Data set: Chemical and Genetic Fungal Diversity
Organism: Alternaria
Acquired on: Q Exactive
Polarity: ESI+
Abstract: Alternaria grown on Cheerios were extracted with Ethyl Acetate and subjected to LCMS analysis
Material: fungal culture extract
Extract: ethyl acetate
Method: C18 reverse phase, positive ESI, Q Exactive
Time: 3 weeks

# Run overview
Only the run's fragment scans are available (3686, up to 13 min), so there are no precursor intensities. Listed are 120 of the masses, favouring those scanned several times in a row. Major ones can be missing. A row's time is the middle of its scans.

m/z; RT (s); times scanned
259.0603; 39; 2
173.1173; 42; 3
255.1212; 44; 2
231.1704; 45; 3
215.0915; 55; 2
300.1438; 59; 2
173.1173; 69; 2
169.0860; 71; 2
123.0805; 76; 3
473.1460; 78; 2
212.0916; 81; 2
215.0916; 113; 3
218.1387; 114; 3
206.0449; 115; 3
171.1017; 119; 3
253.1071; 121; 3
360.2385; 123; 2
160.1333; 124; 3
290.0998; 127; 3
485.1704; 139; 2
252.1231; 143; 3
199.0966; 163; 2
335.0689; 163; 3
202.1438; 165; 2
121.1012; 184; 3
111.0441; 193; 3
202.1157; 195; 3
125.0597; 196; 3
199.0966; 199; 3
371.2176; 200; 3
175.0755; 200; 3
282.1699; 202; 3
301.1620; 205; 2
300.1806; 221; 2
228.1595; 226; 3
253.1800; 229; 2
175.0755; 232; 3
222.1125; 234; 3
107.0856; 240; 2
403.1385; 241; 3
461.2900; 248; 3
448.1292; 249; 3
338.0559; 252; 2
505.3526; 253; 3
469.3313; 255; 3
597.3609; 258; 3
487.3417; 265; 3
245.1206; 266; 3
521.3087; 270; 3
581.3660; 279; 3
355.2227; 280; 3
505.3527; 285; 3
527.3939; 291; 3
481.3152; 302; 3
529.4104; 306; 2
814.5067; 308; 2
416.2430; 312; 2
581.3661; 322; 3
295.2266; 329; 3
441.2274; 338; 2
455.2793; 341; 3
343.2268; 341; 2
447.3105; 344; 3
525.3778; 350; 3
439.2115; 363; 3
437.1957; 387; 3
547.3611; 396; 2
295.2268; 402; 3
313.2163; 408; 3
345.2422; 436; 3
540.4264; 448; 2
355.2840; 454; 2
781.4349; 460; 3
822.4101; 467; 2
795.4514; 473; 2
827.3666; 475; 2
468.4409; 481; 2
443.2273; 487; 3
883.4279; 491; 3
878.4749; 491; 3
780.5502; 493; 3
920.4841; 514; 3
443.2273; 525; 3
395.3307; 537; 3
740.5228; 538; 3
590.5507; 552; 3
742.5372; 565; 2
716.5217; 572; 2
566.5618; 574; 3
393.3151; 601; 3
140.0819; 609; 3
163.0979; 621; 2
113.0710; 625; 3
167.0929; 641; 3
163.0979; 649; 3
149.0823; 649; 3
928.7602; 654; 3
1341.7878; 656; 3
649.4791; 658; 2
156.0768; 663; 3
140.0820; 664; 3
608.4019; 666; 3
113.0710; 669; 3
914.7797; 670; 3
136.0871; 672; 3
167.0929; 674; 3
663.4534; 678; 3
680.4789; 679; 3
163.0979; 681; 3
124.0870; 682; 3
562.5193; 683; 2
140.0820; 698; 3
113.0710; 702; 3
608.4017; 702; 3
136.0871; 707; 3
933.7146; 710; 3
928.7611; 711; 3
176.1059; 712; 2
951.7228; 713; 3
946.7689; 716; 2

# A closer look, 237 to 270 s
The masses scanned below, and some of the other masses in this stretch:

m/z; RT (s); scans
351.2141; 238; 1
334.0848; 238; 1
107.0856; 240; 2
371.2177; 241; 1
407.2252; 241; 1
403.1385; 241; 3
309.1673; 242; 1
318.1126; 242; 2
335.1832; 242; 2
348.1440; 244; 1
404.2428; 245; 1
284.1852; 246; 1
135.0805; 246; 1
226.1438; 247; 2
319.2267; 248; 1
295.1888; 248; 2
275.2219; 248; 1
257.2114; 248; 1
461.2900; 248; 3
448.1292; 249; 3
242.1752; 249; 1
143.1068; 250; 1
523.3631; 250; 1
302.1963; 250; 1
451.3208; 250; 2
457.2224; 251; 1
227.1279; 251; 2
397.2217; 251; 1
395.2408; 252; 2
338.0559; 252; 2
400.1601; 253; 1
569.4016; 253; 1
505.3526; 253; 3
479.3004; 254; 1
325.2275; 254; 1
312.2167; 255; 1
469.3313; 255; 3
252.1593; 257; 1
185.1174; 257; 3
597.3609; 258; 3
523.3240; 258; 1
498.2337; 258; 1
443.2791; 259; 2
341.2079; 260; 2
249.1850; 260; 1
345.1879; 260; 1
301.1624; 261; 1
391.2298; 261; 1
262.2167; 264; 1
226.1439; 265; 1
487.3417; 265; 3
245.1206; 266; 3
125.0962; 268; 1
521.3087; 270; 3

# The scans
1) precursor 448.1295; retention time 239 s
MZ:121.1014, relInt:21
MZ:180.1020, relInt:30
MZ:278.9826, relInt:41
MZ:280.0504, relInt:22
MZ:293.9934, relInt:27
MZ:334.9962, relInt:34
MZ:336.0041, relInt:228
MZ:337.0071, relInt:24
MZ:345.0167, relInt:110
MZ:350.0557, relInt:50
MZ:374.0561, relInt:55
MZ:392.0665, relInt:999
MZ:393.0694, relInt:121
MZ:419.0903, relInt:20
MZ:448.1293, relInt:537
Reads as metal adduct ion. (p = 0.50)

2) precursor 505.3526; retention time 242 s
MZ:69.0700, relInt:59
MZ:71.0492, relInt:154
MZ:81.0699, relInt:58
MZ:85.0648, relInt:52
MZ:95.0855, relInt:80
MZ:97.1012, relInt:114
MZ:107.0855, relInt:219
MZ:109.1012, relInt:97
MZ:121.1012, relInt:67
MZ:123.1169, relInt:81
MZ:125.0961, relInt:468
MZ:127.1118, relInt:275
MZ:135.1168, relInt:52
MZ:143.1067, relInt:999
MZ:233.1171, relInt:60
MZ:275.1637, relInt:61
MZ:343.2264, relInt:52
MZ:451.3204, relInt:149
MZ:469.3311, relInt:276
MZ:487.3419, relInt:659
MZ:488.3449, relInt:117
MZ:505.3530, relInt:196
Ion C30H49O6+, likely [M+H]+ of C30H48O6; structure open. (p = 0.84).
Annotated peaks: 69.0700 = C5H9+; 71.0492 = C4H7O+; 81.0699 = C6H9+; 85.0648 = C5H9O+; 95.0855 = C7H11+; 97.1012 = C7H13+; 107.0855 = C8H11+; 109.1012 = C8H13+; 123.1169 = C9H15+; 125.0961 = C8H13O+; 127.1118 = C8H15O+; 135.1168 = C10H15+; 143.1067 = C8H15O2+; 233.1171 = C14H17O3+; 275.1637 = C17H23O3+; 343.2264 = C22H31O3+; 451.3204 = C30H43O3+ (3 H2O lost); 469.3311 = C30H45O4+ (2 H2O lost); 487.3419 = C30H47O5+ (H2O lost); 505.3530 = precursor

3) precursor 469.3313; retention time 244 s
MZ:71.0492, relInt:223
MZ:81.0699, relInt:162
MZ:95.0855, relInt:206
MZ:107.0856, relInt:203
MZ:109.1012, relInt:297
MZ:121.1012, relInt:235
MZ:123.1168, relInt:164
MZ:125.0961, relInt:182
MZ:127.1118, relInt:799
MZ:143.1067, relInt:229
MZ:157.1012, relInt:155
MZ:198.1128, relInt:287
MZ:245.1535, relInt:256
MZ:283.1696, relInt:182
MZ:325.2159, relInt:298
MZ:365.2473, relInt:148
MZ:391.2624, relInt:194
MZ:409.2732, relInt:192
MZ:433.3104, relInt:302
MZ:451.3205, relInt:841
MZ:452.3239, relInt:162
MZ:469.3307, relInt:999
Appears at about the same time as scan 2, and together they fit one molecule, C30H48O6, as [M+H]+ there and [M+H-2H2O]+ here. That would make the ion C30H45O4+.
Annotated peaks: 71.0492 = C4H7O+; 81.0699 = C6H9+; 95.0855 = C7H11+; 107.0856 = C8H11+; 109.1012 = C8H13+; 123.1168 = C9H15+; 125.0961 = C8H13O+; 127.1118 = C8H15O+; 143.1067 = C8H15O2+; 157.1012 = C12H13+; 245.1535 = C16H21O2+; 283.1696 = C19H23O2+; 325.2159 = C22H29O2+; 365.2473 = C25H33O2+; 391.2624 = C27H35O2+; 409.2732 = C27H37O3+ (C3H8O lost); 433.3104 = C30H41O2+ (2 H2O lost); 451.3205 = C30H43O3+ (H2O lost); 469.3307 = precursor

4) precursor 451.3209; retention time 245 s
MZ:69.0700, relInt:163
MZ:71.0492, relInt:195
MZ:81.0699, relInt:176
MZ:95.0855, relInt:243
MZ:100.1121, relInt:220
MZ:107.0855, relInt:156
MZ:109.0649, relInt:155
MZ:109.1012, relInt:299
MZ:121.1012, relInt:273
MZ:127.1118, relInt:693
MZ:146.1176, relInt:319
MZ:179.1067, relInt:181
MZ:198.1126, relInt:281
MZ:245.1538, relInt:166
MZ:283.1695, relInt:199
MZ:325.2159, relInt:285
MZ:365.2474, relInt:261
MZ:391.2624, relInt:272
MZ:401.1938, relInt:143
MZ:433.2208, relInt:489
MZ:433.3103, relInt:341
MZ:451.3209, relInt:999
Best ion formula, uncertain: C30H43O3+. (p = 0.61).
Annotated peaks: 69.0700 = C5H9+; 71.0492 = C4H7O+; 81.0699 = C6H9+; 95.0855 = C7H11+; 107.0855 = C8H11+; 109.0649 = C7H9O+; 109.1012 = C8H13+; 127.1118 = C8H15O+; 179.1067 = C11H15O2+; 245.1538 = C16H21O2+; 283.1695 = C19H23O2+; 325.2159 = C22H29O2+; 365.2474 = C25H33O2+ (C5H10O lost); 391.2624 = C27H35O2+ (C3H8O lost); 433.3103 = C30H41O2+ (H2O lost); 451.3209 = precursor
Chance of each structure for C30H44O4 [M+H-H2O]+: ganoderic acid TR 1, CC(=CCCC(C)C1CC(O)C2(C)C3=CCC4C(C)(C)C(=O)CCC4(C)C3=CCC12C)C(=O)O, p=0.14; none of these, p=0.86

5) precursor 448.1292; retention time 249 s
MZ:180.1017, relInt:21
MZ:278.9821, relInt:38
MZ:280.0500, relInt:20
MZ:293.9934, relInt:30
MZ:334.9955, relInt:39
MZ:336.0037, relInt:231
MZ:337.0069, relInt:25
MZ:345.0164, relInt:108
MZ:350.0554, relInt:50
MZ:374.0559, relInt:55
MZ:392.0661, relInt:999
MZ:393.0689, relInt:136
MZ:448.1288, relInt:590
Reads as metal adduct ion. (p = 0.50)

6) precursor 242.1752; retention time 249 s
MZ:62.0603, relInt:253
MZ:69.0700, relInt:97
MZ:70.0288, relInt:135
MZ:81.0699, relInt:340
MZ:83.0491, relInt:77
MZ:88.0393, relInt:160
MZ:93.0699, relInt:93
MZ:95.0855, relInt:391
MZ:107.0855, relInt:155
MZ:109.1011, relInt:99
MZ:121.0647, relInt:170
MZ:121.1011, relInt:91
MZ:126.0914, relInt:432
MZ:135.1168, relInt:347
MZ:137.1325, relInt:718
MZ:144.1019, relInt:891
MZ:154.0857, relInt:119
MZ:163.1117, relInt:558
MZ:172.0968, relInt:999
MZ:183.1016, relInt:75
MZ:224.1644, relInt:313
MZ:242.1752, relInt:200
Ion C13H24NO3+, likely [M+H]+ of C13H23NO3; structure open. (p = 0.91).
Annotated peaks: 62.0603 = C2H8NO+; 69.0700 = C5H9+; 70.0288 = C3H4NO+; 81.0699 = C6H9+; 83.0491 = C5H7O+; 88.0393 = C3H6NO2+; 93.0699 = C7H9+; 95.0855 = C7H11+; 107.0855 = C8H11+; 109.1011 = C8H13+; 121.0647 = C8H9O+; 126.0914 = C7H12NO+; 135.1168 = C10H15+; 137.1325 = C10H17+; 144.1019 = C7H14NO2+ (C6H10O lost); 154.0857 = C8H12NO2+ (C5H12O lost); 163.1117 = C11H15O+; 172.0968 = C8H14NO3+ (C5H10 lost); 183.1016 = C10H15O3+ (C3H9N lost); 224.1644 = C13H22NO2+ (H2O lost); 242.1752 = precursor

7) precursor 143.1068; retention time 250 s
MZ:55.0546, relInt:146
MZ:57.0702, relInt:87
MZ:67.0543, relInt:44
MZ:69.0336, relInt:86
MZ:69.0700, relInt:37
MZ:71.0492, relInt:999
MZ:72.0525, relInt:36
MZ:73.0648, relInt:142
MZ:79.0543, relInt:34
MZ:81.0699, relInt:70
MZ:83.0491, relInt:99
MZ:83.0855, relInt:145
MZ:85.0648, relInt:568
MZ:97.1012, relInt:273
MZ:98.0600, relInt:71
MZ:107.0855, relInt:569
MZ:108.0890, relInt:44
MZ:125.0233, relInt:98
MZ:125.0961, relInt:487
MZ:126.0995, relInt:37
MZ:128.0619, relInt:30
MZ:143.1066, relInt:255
The ion is C8H15O2+. (p = 1.00).
Annotated peaks: 55.0546 = C4H7+ (C4H8O2 lost); 57.0702 = C4H9+ (C4H6O2 lost); 67.0543 = C5H7+ (C3H8O2 lost); 69.0336 = C4H5O+ (C4H10O lost); 71.0492 = C4H7O+ (C4H8O lost); 73.0648 = C4H9O+ (C4H6O lost); 81.0699 = C6H9+ (C2H6O2 lost); 83.0491 = C5H7O+ (C3H8O lost); 83.0855 = C6H11+ (C2H4O2 lost); 85.0648 = C5H9O+ (C3H6O lost); 97.1012 = C7H13+ (CH2O2 lost); 107.0855 = C8H11+ (2 H2O lost); 125.0961 = C8H13O+ (H2O lost); 143.1066 = precursor

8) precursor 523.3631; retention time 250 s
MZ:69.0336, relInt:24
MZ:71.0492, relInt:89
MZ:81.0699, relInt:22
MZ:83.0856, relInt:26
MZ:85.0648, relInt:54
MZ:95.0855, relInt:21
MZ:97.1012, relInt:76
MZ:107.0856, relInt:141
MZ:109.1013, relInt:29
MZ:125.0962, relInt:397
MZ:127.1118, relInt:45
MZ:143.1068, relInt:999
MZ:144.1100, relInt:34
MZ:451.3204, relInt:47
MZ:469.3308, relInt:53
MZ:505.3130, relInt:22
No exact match. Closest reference: Cycloastragenol, CC(C)(O)C1CCC(C)(C2C(O)CC3(C)C4CC(O)C5C(C)(C)C(O)CCC56CC46CCC23C)O1 ([M+H]+ 491.3731), shifted by +31.9898 (+O2). Formula C30H50O7, [M+H]+. Suggests two more oxygens. The link is tentative.
Annotated peaks: 71.0492 = C4H7O+; 81.0699 = C6H9+; 83.0856 = C6H11+; 85.0648 = C5H9O+; 95.0855 = C7H11+; 97.1012 = C7H13+; 107.0856 = C8H11+; 109.1013 = C8H13+; 125.0962 = C8H13O+; 127.1118 = C8H15O+; 143.1068 = C8H15O2+; 451.3204 = C30H43O3+; 469.3308 = C30H45O4+ (3 H2O lost)

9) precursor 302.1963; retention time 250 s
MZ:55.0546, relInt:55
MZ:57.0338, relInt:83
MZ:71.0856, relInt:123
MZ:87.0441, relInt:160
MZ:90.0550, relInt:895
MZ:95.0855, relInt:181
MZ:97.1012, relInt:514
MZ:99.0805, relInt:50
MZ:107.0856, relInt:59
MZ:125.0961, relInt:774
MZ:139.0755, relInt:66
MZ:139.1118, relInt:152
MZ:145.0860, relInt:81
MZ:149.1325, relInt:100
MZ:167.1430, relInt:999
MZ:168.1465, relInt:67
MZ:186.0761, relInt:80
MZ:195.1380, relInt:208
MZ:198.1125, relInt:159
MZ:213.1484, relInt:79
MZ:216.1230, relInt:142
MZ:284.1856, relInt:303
Ion C15H28NO5+, likely [M+H]+ of C15H27NO5; structure open. (p = 0.98). Likely class: Carboxylic acids and derivatives.
Annotated peaks: 55.0546 = C4H7+; 57.0338 = C3H5O+; 71.0856 = C5H11+; 87.0441 = C4H7O2+; 90.0550 = C3H8NO2+; 95.0855 = C7H11+; 97.1012 = C7H13+; 99.0805 = C6H11O+; 107.0856 = C8H11+; 125.0961 = C8H13O+; 139.0755 = C8H11O2+; 139.1118 = C9H15O+; 145.0860 = C7H13O3+; 149.1325 = C11H17+; 167.1430 = C11H19O+; 186.0761 = C8H12NO4+; 195.1380 = C12H19O2+; 198.1125 = C10H16NO3+; 213.1484 = C12H21O3+ (C3H7NO2 lost); 216.1230 = C10H18NO4+ (C5H10O lost); 284.1856 = C15H26NO4+ (H2O lost)

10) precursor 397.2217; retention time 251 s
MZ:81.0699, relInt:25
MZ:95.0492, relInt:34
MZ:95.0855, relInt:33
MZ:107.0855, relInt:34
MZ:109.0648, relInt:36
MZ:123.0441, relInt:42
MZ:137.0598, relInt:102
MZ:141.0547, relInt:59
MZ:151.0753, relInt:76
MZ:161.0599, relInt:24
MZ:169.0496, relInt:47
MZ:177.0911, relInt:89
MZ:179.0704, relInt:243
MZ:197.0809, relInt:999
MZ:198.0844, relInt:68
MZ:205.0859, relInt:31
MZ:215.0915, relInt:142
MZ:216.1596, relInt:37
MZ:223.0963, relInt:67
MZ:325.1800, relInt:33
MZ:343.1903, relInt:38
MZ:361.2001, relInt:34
Best ion formula, uncertain: C21H33O7+. (p = 0.89).
Annotated peaks: 123.0441 = C7H7O2+; 137.0598 = C8H9O2+; 141.0547 = C7H9O3+; 151.0753 = C9H11O2+; 169.0496 = C8H9O4+; 177.0911 = C11H13O2+; 179.0704 = C10H11O3+; 197.0809 = C10H13O4+; 215.0915 = C10H15O5+; 223.0963 = C12H15O4+

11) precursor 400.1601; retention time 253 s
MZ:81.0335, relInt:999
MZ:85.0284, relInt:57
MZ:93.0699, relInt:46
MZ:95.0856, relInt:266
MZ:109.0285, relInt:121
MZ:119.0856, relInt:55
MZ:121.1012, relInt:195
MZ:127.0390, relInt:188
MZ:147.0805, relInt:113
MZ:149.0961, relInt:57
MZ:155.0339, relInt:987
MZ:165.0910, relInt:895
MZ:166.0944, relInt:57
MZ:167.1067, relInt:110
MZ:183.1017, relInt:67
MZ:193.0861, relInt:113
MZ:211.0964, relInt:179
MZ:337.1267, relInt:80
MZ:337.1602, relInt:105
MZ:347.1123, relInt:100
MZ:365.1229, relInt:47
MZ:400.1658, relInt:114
Best ion formula, uncertain: C18H26NO9+. (p = 0.80).
Annotated peaks: 81.0335 = C5H5O+; 85.0284 = C4H5O2+; 93.0699 = C7H9+; 95.0856 = C7H11+; 109.0285 = C6H5O2+; 119.0856 = C9H11+; 127.0390 = C6H7O3+; 147.0805 = C10H11O+; 149.0961 = C10H13O+; 155.0339 = C7H7O4+; 165.0910 = C10H13O2+; 167.1067 = C10H15O2+; 183.1017 = C10H15O3+; 193.0861 = C11H13O3+; 211.0964 = C11H15O4+; 347.1123 = C18H19O7+ (2 H2O + NH3 lost); 365.1229 = C18H21O8+ (H2O + NH3 lost)

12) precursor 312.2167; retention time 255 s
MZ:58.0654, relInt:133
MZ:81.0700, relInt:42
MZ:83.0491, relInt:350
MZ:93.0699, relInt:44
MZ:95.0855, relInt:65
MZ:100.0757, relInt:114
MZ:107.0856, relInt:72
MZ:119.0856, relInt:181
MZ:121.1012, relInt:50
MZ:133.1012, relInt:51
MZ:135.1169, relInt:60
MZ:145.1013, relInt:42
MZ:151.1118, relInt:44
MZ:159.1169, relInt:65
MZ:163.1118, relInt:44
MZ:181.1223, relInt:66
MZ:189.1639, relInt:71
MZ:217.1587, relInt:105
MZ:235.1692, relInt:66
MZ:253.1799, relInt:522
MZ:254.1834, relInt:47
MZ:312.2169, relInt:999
The ion is C17H30NO4+. (p = 0.99).
Annotated peaks: 81.0700 = C6H9+; 83.0491 = C5H7O+; 93.0699 = C7H9+; 95.0855 = C7H11+; 107.0856 = C8H11+; 119.0856 = C9H11+; 133.1012 = C10H13+; 135.1169 = C10H15+; 145.1013 = C11H13+; 151.1118 = C10H15O+; 159.1169 = C12H15+; 163.1118 = C11H15O+; 181.1223 = C11H17O2+; 189.1639 = C14H21+; 217.1587 = C15H21O+; 235.1692 = C15H23O2+ (C2H7NO2 lost); 253.1799 = C15H25O3+ (C2H5NO lost); 312.2169 = precursor

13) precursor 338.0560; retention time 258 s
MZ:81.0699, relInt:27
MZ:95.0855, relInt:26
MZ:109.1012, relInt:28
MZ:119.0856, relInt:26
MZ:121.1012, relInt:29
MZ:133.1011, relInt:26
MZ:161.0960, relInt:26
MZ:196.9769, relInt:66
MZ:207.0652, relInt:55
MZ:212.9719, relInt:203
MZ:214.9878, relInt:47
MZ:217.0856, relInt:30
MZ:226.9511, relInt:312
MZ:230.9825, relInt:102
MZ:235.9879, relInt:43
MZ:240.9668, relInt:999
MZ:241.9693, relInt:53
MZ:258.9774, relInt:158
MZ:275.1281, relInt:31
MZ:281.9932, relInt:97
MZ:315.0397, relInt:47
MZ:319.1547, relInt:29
Reads as inorganic or metal-containing ion. (p = 0.80)

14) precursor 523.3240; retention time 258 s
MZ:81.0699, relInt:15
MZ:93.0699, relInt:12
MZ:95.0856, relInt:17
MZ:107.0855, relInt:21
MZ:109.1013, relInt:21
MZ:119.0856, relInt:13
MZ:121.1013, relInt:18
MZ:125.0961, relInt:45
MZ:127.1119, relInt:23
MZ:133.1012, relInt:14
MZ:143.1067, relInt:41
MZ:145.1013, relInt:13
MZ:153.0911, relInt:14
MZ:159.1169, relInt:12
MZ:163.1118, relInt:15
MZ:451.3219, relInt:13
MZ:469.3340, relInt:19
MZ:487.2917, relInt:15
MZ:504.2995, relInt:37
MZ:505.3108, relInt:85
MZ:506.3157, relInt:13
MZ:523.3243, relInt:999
By mass alone: 163.1118 C11H15O+, 159.1169 C12H15+, 153.0911 C9H13O2+, 145.1013 C11H13+, 143.1067 C8H15O2+, 133.1012 C10H13+, 127.1119 C8H15O+, 125.0961 C8H13O+, 119.0856 C9H11+, 109.1013 C8H13+, 107.0855 C8H11+, 95.0856 C7H11+, 93.0699 C7H9+, 81.0699 C6H9+. Tentative formulas, best first: C24H47N2O10+, score 0.16.

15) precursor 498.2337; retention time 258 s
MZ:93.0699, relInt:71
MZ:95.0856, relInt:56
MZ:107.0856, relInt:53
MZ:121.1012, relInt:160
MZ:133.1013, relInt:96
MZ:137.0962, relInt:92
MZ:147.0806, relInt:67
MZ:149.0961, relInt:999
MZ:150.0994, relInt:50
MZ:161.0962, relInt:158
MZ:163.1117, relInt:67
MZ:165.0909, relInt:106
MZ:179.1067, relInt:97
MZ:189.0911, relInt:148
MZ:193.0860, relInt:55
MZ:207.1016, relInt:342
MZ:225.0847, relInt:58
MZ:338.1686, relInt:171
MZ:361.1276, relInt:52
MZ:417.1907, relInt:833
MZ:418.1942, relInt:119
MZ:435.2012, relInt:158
Best ion formula, uncertain: C24H36NO10+. (p = 0.57).
Annotated peaks: 93.0699 = C7H9+; 95.0856 = C7H11+; 107.0856 = C8H11+; 133.1013 = C10H13+; 137.0962 = C9H13O+; 147.0806 = C10H11O+; 149.0961 = C10H13O+; 161.0962 = C11H13O+; 163.1117 = C11H15O+; 165.0909 = C10H13O2+; 179.1067 = C11H15O2+; 189.0911 = C12H13O2+; 193.0860 = C11H13O3+; 207.1016 = C12H15O3+; 417.1907 = C23H29O7+; 435.2012 = C23H31O8+ (CH5NO2 lost)

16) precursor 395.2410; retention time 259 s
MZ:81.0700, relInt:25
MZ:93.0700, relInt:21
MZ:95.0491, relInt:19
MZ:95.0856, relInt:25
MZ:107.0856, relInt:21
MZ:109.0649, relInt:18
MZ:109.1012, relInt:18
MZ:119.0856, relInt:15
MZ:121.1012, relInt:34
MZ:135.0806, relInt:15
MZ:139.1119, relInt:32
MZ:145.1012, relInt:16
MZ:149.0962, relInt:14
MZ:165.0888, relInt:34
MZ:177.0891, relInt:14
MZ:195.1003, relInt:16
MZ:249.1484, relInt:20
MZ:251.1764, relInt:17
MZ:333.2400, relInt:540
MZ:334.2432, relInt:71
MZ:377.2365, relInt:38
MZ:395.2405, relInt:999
Ion C20H36NaO6+, likely [M+Na]+ of C20H36O6; structure open. (p = 0.85).
Annotated peaks: 81.0700 = C6H9+; 95.0856 = C7H11+; 139.1119 = C9H15O+; 165.0888 = C8H14NaO2+; 333.2400 = C19H34NaO3+ (CH2O3 lost); 395.2405 = precursor
Chance of each structure for C20H36O6 [M+Na]+: CCC1OC(=O)C(C)C(O)C(C)C(O)C(C)CC(C)C(=O)CC(O)C1C, p=0.14; CCC1OC(=O)CC(O)C(C)C(O)C(C)CC(C)C(=O)C(C)C(O)C1C, p=0.13; 8,8a-Deoxyoleandolide, CC1CC(C)C(O)C(C)C(O)C(C)C(=O)OC(C)C(C)C(O)C(C)C1=O, p=0.12; none of these, p=0.61

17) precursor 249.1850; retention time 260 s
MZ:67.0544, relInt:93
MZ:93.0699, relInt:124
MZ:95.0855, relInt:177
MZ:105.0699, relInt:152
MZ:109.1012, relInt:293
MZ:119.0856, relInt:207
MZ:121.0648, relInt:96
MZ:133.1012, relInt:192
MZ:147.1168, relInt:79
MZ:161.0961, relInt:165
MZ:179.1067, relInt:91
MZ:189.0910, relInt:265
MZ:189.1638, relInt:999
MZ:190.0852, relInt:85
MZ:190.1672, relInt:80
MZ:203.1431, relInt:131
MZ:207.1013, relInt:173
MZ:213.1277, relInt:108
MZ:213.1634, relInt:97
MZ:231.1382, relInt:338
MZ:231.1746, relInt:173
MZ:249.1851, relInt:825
Ion C16H25O2+, likely [M+H]+ of C16H24O2; structure open. (p = 0.80).
Annotated peaks: 67.0544 = C5H7+; 93.0699 = C7H9+; 95.0855 = C7H11+; 105.0699 = C8H9+; 109.1012 = C8H13+; 119.0856 = C9H11+; 121.0648 = C8H9O+; 133.1012 = C10H13+; 147.1168 = C11H15+; 161.0961 = C11H13O+ (C5H12O lost); 179.1067 = C11H15O2+ (C5H10 lost); 189.1638 = C14H21+ (C2H4O2 lost); 203.1431 = C14H19O+ (C2H6O lost); 213.1634 = C16H21+ (2 H2O lost); 231.1746 = C16H23O+ (H2O lost); 249.1851 = precursor

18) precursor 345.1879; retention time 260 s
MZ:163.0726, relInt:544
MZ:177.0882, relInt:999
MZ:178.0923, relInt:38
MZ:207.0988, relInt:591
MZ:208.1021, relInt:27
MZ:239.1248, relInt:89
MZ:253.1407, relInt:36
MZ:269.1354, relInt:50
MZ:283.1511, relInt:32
Best ion formula, uncertain: C13H25N6O5+. This ion alone may not settle the call. (p = 0.89).
Annotated peaks: 163.0726 = C6H7N6+; 177.0882 = C7H9N6+; 239.1248 = C9H15N6O2+; 269.1354 = C10H17N6O3+ (C3H8O2 lost)

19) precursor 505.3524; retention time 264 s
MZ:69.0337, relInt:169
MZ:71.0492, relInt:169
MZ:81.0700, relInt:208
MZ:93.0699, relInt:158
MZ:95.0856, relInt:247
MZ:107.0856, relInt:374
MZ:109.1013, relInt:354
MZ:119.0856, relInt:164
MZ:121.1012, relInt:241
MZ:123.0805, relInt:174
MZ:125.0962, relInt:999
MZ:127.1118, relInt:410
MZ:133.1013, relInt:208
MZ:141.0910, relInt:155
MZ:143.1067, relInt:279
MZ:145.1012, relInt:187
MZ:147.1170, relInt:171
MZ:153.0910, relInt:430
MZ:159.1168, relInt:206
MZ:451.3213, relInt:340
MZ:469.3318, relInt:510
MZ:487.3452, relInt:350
This mass peaks at the same time as that of scan 8, and the two masses fit one molecule, C30H50O7, as [M+H]+ there and [M+H-H2O]+ here. So this ion is probably C30H49O6+.
Annotated peaks: 69.0337 = C4H5O+; 71.0492 = C4H7O+; 81.0700 = C6H9+; 93.0699 = C7H9+; 95.0856 = C7H11+; 107.0856 = C8H11+; 109.1013 = C8H13+; 119.0856 = C9H11+; 123.0805 = C8H11O+; 125.0962 = C8H13O+; 127.1118 = C8H15O+; 133.1013 = C10H13+; 141.0910 = C8H13O2+; 143.1067 = C8H15O2+; 145.1012 = C11H13+; 147.1170 = C11H15+; 153.0910 = C9H13O2+; 159.1168 = C12H15+; 451.3213 = C30H43O3+ (3 H2O lost); 469.3318 = C30H45O4+ (2 H2O lost)

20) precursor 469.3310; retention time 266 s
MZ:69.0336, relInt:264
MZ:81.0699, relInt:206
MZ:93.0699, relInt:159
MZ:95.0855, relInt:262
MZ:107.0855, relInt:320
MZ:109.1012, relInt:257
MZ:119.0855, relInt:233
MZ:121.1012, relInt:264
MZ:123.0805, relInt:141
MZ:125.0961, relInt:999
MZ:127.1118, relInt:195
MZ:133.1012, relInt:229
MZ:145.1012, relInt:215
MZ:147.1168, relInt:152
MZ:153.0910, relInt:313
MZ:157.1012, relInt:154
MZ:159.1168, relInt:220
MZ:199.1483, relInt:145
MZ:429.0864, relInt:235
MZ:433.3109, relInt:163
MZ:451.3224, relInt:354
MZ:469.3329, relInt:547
This mass peaks at the same time as that of scan 2, and the two masses fit one molecule, C30H48O6, as [M+H]+ there and [M+H-2H2O]+ here. So this ion is probably C30H45O4+.
Annotated peaks: 69.0336 = C4H5O+; 81.0699 = C6H9+; 93.0699 = C7H9+; 95.0855 = C7H11+; 107.0855 = C8H11+; 109.1012 = C8H13+; 119.0855 = C9H11+; 123.0805 = C8H11O+; 125.0961 = C8H13O+; 127.1118 = C8H15O+; 133.1012 = C10H13+; 145.1012 = C11H13+; 147.1168 = C11H15+; 153.0910 = C9H13O2+; 157.1012 = C12H13+; 159.1168 = C12H15+; 199.1483 = C15H19+; 433.3109 = C30H41O2+ (2 H2O lost); 469.3329 = precursor

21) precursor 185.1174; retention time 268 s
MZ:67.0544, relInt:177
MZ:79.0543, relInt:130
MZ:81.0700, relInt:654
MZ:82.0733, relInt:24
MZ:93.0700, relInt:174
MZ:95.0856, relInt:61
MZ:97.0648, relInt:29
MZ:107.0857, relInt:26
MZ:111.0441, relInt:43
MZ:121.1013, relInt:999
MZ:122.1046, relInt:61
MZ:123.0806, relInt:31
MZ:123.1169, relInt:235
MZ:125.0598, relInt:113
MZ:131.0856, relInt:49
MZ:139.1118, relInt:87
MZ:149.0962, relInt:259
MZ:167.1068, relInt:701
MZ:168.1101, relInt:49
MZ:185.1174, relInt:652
The ion is C10H17O3+. (p = 1.00).
Annotated peaks: 67.0544 = C5H7+; 79.0543 = C6H7+; 81.0700 = C6H9+; 93.0700 = C7H9+ (C3H8O3 lost); 95.0856 = C7H11+ (C3H6O3 lost); 111.0441 = C6H7O2+ (C4H10O lost); 123.1169 = C9H15+ (CH2O3 lost); 125.0598 = C7H9O2+ (C3H8O lost); 131.0856 = C10H11+ (3 H2O lost); 139.1118 = C9H15O+ (CH2O2 lost); 149.0962 = C10H13O+ (2 H2O lost); 167.1068 = C10H15O2+ (H2O lost); 185.1174 = precursor

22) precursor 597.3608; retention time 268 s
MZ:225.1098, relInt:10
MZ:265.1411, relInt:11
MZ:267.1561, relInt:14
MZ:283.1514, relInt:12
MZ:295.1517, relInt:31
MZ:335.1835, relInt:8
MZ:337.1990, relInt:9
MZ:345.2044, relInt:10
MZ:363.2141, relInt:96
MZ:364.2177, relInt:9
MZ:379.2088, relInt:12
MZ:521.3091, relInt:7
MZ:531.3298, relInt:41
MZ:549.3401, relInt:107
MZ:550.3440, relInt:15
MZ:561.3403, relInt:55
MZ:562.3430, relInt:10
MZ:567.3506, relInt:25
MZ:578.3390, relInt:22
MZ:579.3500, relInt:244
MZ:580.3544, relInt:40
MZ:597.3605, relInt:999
Ion C30H54NaO10+, likely [M+Na]+ of C30H54O10; structure open. (p = 0.96).
Annotated peaks: 225.1098 = C10H18NaO4+; 265.1411 = C13H22NaO4+; 267.1561 = C13H24NaO4+; 283.1514 = C13H24NaO5+; 295.1517 = C14H24NaO5+; 345.2044 = C19H30NaO4+; 363.2141 = C19H32NaO5+; 379.2088 = C19H32NaO6+; 549.3401 = C29H50NaO8+ (CH4O2 lost); 567.3506 = C29H52NaO9+ (CH2O lost); 579.3500 = C30H52NaO9+ (H2O lost); 597.3605 = precursor

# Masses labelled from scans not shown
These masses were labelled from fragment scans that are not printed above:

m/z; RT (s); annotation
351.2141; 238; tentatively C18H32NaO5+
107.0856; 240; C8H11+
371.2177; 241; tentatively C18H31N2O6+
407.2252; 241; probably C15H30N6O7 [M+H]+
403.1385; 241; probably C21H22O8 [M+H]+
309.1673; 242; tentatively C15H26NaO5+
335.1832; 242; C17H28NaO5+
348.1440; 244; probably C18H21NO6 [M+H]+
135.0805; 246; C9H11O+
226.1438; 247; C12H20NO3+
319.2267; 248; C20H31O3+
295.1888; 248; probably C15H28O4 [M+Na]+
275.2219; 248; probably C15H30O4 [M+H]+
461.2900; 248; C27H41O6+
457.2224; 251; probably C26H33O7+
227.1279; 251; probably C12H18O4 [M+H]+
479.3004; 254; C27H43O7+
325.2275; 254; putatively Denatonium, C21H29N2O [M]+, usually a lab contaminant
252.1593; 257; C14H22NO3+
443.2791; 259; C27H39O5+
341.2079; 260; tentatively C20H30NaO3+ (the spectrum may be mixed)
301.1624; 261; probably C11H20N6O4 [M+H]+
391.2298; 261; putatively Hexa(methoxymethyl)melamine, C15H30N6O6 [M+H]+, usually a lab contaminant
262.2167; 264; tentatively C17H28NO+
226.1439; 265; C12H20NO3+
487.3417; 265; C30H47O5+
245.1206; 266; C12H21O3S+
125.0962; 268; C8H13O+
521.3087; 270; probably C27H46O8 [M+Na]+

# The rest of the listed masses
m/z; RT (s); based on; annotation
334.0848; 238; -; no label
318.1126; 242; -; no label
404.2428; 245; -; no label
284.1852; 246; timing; probably [M+H-H2O]+ of the molecule that gives 302.1963 (C15H27NO5)
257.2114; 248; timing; probably [M+H-H2O]+ of the molecule that gives 275.2219 (C15H30O4)
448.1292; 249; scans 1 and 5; probably a metal adduct ion
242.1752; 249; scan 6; probably C13H23NO3 [M+H]+
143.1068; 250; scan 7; C8H15O2+
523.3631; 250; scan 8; probably C30H50O7 [M+H]+
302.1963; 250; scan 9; probably C15H27NO5 [M+H]+
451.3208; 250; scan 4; tentatively C30H43O3+
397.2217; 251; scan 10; tentatively C21H33O7+
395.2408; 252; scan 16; probably C20H36O6 [M+Na]+
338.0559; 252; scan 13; probably an inorganic or metal-containing ion
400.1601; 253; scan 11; tentatively C18H26NO9+
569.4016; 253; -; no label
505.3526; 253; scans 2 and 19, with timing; probably [M+H-H2O]+ of the molecule that gives 523.3631 (C30H50O7)
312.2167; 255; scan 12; C17H30NO4+
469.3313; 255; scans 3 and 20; C30H45O4+
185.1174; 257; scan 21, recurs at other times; C10H17O3+ (perhaps background, or a peak's tail)
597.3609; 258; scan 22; probably C30H54O10 [M+Na]+
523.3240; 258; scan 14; no label
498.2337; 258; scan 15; tentatively C24H36NO10+
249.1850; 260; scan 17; probably C16H24O2 [M+H]+
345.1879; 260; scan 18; tentatively C13H25N6O5+

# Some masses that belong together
- At 248 s, 2 masses probably come from one molecule, C15H30O4: 275.2219 [M+H]+ and 257.2114 [M+H-H2O]+.
- At 250 s, 2 masses probably come from one molecule, C30H50O7: 523.3631 [M+H]+ and 505.3526 [M+H-H2O]+.
- At 250 s, 2 masses probably come from one molecule, C15H27NO5: 302.1963 [M+H]+ and 284.1852 [M+H-H2O]+.